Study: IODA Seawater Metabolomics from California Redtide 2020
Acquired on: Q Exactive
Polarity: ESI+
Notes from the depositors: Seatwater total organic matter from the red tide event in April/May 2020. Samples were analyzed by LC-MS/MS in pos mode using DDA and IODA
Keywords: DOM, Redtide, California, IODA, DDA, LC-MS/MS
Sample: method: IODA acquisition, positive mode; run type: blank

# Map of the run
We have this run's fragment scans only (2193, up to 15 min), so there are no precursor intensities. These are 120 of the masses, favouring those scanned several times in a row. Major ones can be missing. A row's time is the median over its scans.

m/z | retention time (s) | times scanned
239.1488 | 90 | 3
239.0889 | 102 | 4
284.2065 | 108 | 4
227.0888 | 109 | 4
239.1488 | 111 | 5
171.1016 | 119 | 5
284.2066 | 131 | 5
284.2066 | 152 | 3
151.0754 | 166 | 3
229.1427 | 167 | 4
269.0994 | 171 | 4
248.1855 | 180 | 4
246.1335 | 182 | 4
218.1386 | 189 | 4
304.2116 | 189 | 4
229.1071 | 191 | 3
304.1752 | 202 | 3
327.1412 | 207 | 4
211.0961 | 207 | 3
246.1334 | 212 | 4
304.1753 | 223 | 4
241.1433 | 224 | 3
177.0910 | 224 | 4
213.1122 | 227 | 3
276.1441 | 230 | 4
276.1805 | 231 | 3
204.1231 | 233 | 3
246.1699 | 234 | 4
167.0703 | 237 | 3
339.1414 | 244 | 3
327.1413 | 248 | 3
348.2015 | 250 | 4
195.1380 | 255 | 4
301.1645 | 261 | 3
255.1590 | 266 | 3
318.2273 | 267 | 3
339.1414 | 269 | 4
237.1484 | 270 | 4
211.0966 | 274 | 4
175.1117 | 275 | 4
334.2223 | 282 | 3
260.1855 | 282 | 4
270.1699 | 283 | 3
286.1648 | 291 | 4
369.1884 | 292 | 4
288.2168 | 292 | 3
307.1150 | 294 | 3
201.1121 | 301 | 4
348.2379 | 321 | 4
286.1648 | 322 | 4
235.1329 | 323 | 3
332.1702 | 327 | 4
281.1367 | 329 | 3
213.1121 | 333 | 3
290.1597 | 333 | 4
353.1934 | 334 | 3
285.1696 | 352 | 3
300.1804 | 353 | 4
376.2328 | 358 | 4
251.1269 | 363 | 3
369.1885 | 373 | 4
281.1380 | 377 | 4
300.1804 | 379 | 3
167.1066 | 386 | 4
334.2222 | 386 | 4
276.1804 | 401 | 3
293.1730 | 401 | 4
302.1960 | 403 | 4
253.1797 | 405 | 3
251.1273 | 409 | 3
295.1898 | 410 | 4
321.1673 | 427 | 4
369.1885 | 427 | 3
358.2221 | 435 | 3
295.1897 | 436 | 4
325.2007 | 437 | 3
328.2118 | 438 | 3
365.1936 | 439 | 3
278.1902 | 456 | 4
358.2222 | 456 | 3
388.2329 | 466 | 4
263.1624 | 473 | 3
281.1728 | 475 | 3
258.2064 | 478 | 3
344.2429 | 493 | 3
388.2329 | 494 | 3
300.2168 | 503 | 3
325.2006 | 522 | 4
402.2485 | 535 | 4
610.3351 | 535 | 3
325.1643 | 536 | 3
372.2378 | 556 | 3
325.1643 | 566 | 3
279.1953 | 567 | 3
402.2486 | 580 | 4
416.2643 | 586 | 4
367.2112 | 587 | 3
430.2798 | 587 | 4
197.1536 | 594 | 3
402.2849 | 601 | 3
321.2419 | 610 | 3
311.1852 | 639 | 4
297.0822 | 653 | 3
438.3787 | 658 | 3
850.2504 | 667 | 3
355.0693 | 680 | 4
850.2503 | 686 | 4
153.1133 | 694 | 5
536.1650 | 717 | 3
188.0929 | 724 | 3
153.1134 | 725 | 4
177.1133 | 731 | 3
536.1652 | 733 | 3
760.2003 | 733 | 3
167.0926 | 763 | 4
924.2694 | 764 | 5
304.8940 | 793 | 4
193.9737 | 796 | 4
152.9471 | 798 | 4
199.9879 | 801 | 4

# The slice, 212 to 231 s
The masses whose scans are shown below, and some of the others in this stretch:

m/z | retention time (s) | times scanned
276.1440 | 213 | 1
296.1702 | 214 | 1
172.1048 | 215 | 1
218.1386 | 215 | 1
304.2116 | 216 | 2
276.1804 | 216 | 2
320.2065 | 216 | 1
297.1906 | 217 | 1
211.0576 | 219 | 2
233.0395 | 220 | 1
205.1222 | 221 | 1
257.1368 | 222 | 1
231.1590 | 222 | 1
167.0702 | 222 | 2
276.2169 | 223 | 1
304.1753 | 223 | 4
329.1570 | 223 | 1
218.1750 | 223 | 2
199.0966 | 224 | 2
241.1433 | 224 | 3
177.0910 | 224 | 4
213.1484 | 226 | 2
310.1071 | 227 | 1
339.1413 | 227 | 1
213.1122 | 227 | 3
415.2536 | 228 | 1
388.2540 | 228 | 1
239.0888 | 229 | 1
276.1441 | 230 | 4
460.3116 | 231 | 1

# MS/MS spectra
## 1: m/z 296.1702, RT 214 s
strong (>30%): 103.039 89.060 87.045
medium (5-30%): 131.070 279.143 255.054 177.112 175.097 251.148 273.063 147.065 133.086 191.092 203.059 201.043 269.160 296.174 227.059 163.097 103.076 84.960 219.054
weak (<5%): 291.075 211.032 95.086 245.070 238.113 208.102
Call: [M+NH4]+ of C12H22O7; best candidate, uncertain: 1,4,7,10,13,16-hexaoxacyclooctadecan-2-one, O=C1COCCOCCOCCOCCOCCO1.
Annotated peaks:
  296.174 C12H26NO7+ precursor
  279.143 C12H23O7+ loss of NH3
  269.160 C11H25O7+ loss of HCN
  251.148 C11H23O6+ loss of CH3NO
  191.092 C8H15O5+
  177.112 C8H17O4+
  175.097 C8H15O4+
  163.097 C7H15O4+
  147.065 C6H11O4+
  133.086 C6H13O3+
  131.070 C6H11O3+
  103.076 C5H11O2+
  103.039 C4H7O3+
  95.086 C7H11+
  89.060 C4H9O2+
  87.045 C4H7O2+
Candidates for C12H22O7 [M+NH4]+, with the chance of each:
  1,4,7,10,13,16-hexaoxacyclooctadecan-2-one, O=C1COCCOCCOCCOCCOCCO1: 64%
  not listed: 36%

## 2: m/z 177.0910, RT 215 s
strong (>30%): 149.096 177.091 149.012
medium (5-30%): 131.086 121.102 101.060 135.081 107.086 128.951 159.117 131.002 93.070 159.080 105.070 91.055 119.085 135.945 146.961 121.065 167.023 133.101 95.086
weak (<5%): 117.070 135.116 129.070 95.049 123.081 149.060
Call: Ion formula C11H13O2+; adduct and structure open.
Annotated peaks:
  177.091 C11H13O2+ precursor
  159.080 C11H11O+ loss of H2O
  149.096 C10H13O+ loss of CO
  135.081 C9H11O+ loss of C2H2O
  133.101 C10H13+ loss of CO2
  131.086 C10H11+ loss of CH2O2
  129.070 C10H9+ loss of CH4O2
  121.065 C8H9O+ loss of C3H4O
  119.085 C9H11+ loss of C2H2O2
  117.070 C9H9+ loss of C2H4O2
  107.086 C8H11+ loss of C3H2O2
  105.070 C8H9+ loss of C3H4O2
  101.060 C5H9O2+ loss of C6H4
  95.086 C7H11+ loss of C4H2O2
  93.070 C7H9+ loss of C4H4O2
  91.055 C7H7+ loss of C4H6O2

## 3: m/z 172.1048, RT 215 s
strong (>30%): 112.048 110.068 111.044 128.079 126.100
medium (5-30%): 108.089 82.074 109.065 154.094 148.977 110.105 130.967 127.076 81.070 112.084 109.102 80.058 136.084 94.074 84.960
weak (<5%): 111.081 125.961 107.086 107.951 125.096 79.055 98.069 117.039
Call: Mass differences fit H2O to 154.094, CH2O2 to 126.100, C2H4O2 to 112.084, CH2O2 + H2O to 108.089. Low-mass fragments fit 109.102 C8H13+.

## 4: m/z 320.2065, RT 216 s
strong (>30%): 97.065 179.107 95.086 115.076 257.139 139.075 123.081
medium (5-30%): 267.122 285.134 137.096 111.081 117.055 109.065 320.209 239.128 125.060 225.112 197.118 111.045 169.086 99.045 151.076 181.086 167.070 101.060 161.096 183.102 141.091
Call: Ion formula probably C15H30NO6+. This spectrum alone may not be enough to confirm it.
Annotated peaks:
  320.209 C15H30NO6+ precursor
  257.139 C13H21O5+
  239.128 C13H19O4+
  225.112 C12H17O4+
  169.086 C9H13O3+
  167.070 C9H11O3+
  161.096 C11H13O+
  151.076 C9H11O2+
  141.091 C8H13O2+
  139.075 C8H11O2+
  125.060 C7H9O2+
  117.055 C5H9O3+
  115.076 C6H11O2+
  111.081 C7H11O+
  111.045 C6H7O2+
  109.065 C7H9O+
  101.060 C5H9O2+
  99.045 C5H7O2+
  97.065 C6H9O+
  95.086 C7H11+

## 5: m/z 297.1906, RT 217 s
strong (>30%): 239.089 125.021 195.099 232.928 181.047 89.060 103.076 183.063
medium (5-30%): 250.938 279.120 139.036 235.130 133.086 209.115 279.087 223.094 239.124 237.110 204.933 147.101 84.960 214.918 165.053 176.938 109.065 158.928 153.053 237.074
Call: Ion formula probably C13H29O7+.

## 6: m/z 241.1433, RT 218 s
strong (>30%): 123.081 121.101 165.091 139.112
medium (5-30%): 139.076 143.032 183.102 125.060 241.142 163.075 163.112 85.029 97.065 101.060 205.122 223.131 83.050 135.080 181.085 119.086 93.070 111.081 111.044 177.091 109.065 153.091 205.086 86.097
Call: Ion formula C13H21O4+; adduct and structure open.
Annotated peaks:
  241.142 C13H21O4+ precursor
  205.122 C13H17O2+ loss of 2 H2O
  183.102 C10H15O3+ loss of C3H6O
  181.085 C10H13O3+ loss of C3H8O
  177.091 C11H13O2+
  165.091 C10H13O2+ loss of C3H8O2
  163.112 C11H15O+ loss of C2H6O3
  163.075 C10H11O2+
  153.091 C9H13O2+ loss of C4H8O2
  139.112 C9H15O+
  139.076 C8H11O2+
  135.080 C9H11O+
  125.060 C7H9O2+
  119.086 C9H11+
  111.081 C7H11O+
  111.044 C6H7O2+
  109.065 C7H9O+
  101.060 C5H9O2+
  97.065 C6H9O+
  93.070 C7H9+
  85.029 C4H5O2+
  83.050 C5H7O+

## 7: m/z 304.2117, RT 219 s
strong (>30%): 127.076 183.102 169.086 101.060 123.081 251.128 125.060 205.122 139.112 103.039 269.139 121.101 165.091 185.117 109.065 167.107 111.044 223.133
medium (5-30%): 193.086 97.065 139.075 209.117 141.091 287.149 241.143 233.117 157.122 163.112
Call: Ion formula probably C15H30NO5+.
Annotated peaks:
  241.143 C13H21O4+
  223.133 C13H19O3+
  209.117 C12H17O3+
  205.122 C13H17O2+
  185.117 C10H17O3+
  167.107 C10H15O2+
  165.091 C10H13O2+
  163.112 C11H15O+
  157.122 C9H17O2+
  141.091 C8H13O2+
  139.112 C9H15O+
  139.075 C8H11O2+
  127.076 C7H11O2+
  125.060 C7H9O2+
  111.044 C6H7O2+
  109.065 C7H9O+
  103.039 C4H7O3+
  101.060 C5H9O2+
  97.065 C6H9O+

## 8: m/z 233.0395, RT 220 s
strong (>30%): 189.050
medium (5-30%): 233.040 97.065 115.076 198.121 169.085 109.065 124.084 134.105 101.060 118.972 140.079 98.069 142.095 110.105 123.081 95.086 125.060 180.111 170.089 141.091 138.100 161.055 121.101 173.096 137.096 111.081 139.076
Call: Mass differences fit CO2 to 189.050.

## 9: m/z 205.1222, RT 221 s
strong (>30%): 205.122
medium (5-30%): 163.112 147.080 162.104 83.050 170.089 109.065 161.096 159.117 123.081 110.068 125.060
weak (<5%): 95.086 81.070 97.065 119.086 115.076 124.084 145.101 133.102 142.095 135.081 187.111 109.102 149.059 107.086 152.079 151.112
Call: Ion formula C13H17O2+; adduct and structure open.
Annotated peaks:
  205.122 C13H17O2+ precursor
  163.112 C11H15O+ loss of C2H2O
  162.104 C11H14O+•
  161.096 C11H13O+ loss of C2H4O
  159.117 C12H15+ loss of CH2O2
  151.112 C10H15O+ loss of C3H2O
  149.059 C9H9O2+ loss of C4H8
  147.080 C10H11O+ loss of C3H6O
  145.101 C11H13+ loss of C2H4O2
  135.081 C9H11O+ loss of C4H6O
  133.102 C10H13+ loss of C3H4O2
  125.060 C7H9O2+ loss of C6H8
  119.086 C9H11+ loss of C4H6O2
  115.076 C6H11O2+ loss of C7H6
  109.102 C8H13+ loss of C5H4O2
  109.065 C7H9O+ loss of C6H8O
  107.086 C8H11+ loss of C5H6O2
  97.065 C6H9O+
  95.086 C7H11+
  83.050 C5H7O+
  81.070 C6H9+

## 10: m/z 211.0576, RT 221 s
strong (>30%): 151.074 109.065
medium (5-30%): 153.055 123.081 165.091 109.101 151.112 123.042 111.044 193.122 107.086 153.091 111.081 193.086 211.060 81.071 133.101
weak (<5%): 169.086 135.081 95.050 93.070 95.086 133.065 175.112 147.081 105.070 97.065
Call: Low-mass fragments fit 81.071 C6H9+.

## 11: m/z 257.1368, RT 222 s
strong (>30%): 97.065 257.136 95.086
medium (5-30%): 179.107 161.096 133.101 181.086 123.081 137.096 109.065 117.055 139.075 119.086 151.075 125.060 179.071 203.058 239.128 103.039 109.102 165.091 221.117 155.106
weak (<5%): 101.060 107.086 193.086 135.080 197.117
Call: Ranked ion formulas (unconfirmed): C13H21O5+, score 0.80. If right, neutral C13H20O5, [M+H]+. Assuming C13H21O5+: peaks explained: 239.128 C13H19O4+, 221.117 C13H17O3+, 197.117 C11H17O3+, 193.086 C11H13O3+, 181.086 C10H13O3+, 179.107 C11H15O2+, 179.071 C10H11O3+, 165.091 C10H13O2+, 161.096 C11H13O+, 155.106 C9H15O2+, 151.075 C9H11O2+, 139.075 C8H11O2+, 135.080 C9H11O+, 133.101 C10H13+, 125.060 C7H9O2+, 119.086 C9H11+, 117.055 C5H9O3+, 109.102 C8H13+, 109.065 C7H9O+, 107.086 C8H11+, 103.039 C4H7O3+, 101.060 C5H9O2+, 97.065 C6H9O+, 95.086 C7H11+.

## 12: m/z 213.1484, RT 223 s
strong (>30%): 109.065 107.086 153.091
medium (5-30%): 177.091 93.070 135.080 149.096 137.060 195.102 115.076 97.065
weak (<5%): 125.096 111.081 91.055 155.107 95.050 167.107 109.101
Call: Likely formula C12H20O3 ([M+H]+, ion C12H21O3+).
Annotated peaks:
  153.091 C9H13O2+ loss of C3H8O
  149.096 C10H13O+
  135.080 C9H11O+
  125.096 C8H13O+ loss of C4H8O2
  115.076 C6H11O2+ loss of C6H10O
  111.081 C7H11O+
  109.065 C7H9O+
  107.086 C8H11+
  97.065 C6H9O+
  93.070 C7H9+

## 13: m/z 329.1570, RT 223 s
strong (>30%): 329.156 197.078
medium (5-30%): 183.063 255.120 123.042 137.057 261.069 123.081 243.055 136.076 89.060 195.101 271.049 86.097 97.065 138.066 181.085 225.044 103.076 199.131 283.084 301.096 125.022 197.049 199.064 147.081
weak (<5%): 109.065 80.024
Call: Low-mass fragments fit 103.076 C5H11O2+, 89.060 C4H9O2+, 86.097 C5H12N+, 80.024 C3H2N3+. Often a marker: 89.060 (polyethylene glycol unit), 86.097 (leucine or isoleucine immonium); isomers are possible.

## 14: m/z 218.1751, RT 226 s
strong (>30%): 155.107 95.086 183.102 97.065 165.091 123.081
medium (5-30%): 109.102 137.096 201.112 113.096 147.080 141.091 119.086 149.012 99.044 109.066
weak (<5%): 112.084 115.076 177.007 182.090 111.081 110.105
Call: Likely formula C11H20O3 ([M+NH4]+, ion C11H24NO3+).
Annotated peaks:
  155.107 C9H15O2+
  141.091 C8H13O2+
  119.086 C9H11+
  113.096 C7H13O+
  109.102 C8H13+
  109.066 C7H9O+
  99.044 C5H7O2+
  97.065 C6H9O+
  95.086 C7H11+

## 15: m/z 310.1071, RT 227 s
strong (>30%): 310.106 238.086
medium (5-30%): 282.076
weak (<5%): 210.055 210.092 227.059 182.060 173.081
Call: Ion formula probably C18H16NO4+.
Annotated peaks:
  310.106 C18H16NO4+ precursor
  282.076 C16H12NO4+ loss of C2H4
  238.086 C15H12NO2+ loss of C3H4O2
  210.092 C14H12NO+
  210.055 C13H8NO2+

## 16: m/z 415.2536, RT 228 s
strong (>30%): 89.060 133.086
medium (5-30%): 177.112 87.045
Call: [M+H]+ of C18H38O10. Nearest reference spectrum Nonaethylene glycol, OCCOCCOCCOCCOCCOCCOCCOCCOCCO; the fit is partial, so an isomer is as likely. Compound class: Organic oxygen compounds > Organooxygen compounds.
Annotated peaks:
  177.112 C8H17O4+
  133.086 C6H13O3+
  89.060 C4H9O2+
  87.045 C4H7O2+

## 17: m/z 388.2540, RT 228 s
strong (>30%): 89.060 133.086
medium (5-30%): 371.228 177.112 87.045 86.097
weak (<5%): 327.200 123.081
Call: C16H34O9, seen as [M+NH4]+; assigned to Octaethylene glycol, OCCOCCOCCOCCOCCOCCOCCOCCO. Class: Organooxygen compounds.
Annotated peaks:
  371.228 C16H35O9+ loss of NH3
  177.112 C8H17O4+ (piece *CCOCCOCCOCCO)
  133.086 C6H13O3+ (piece *CCOCCOCCO)
  89.060 C4H9O2+ (piece *CCOCCO)
  87.045 C4H7O2+
Candidates for C16H34O9 [M+NH4]+, with the chance of each:
  Octaethylene glycol, OCCOCCOCCOCCOCCOCCOCCOCCO: 91%
  not listed: 9%

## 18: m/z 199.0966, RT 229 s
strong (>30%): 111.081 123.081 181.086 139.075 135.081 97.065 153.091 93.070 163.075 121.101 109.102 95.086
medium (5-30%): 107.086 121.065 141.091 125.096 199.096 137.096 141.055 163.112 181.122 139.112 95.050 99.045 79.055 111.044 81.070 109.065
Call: Likely formula C10H14O4 ([M+H]+, ion C10H15O4+).
Annotated peaks:
  199.096 C10H15O4+ precursor
  181.086 C10H13O3+ loss of H2O
  163.075 C10H11O2+ loss of 2 H2O
  153.091 C9H13O2+ loss of CH2O2
  141.091 C8H13O2+ loss of C2H2O2
  141.055 C7H9O3+ loss of C3H6O
  139.075 C8H11O2+ loss of C2H4O2
  135.081 C9H11O+ loss of CH2O2 + H2O
  125.096 C8H13O+ loss of C2H2O3
  121.065 C8H9O+ loss of C2H6O3
  111.081 C7H11O+ loss of C3H4O3
  111.044 C6H7O2+ loss of C4H8O2
  109.102 C8H13+ loss of C2H2O4
  109.065 C7H9O+ loss of C3H6O3
  107.086 C8H11+ loss of C2H4O4
  99.045 C5H7O2+
  97.065 C6H9O+
  95.086 C7H11+
  95.050 C6H7O+
  93.070 C7H9+
  81.070 C6H9+
  79.055 C6H7+

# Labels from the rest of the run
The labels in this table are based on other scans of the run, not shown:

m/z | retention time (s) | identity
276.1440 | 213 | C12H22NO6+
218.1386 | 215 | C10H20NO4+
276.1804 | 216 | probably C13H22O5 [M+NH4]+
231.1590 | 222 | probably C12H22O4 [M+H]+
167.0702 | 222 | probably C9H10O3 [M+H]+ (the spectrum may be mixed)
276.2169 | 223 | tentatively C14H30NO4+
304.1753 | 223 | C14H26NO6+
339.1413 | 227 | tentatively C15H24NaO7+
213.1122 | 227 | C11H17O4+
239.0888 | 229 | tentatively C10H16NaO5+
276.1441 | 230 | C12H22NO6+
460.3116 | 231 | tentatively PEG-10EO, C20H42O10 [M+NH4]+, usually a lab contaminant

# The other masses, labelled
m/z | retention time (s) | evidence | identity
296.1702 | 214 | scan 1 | tentatively 1,4,7,10,13,16-hexaoxacyclooctadecan-2-one, C12H22O7 [M+NH4]+, usually a lab contaminant
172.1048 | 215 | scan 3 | no label
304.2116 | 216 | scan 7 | tentatively C15H30NO5+
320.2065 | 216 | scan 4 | tentatively C15H30NO6+
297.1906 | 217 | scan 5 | tentatively C13H29O7+
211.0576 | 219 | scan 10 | no label
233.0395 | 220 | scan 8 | no label
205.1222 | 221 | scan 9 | C13H17O2+
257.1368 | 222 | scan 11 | no label
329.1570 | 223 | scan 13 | no label
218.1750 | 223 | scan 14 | probably C11H20O3 [M+NH4]+
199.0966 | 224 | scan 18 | probably C10H14O4 [M+H]+
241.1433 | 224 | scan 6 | C13H21O4+
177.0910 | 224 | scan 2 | C11H13O2+
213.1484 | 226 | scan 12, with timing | probably [M+H-H2O]+ of the molecule that gives 231.1590 (C12H22O4)
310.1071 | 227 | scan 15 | tentatively C18H16NO4+
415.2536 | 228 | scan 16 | tentatively Nonaethylene glycol or an isomer, C18H38O10 [M+H]+, usually a lab contaminant
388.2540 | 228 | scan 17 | Octaethylene glycol, C16H34O9 [M+NH4]+, usually a lab contaminant

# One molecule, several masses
- At 222 s, 2 masses probably come from one molecule, C12H22O4: 231.1590 [M+H]+ and 213.1484 [M+H-H2O]+.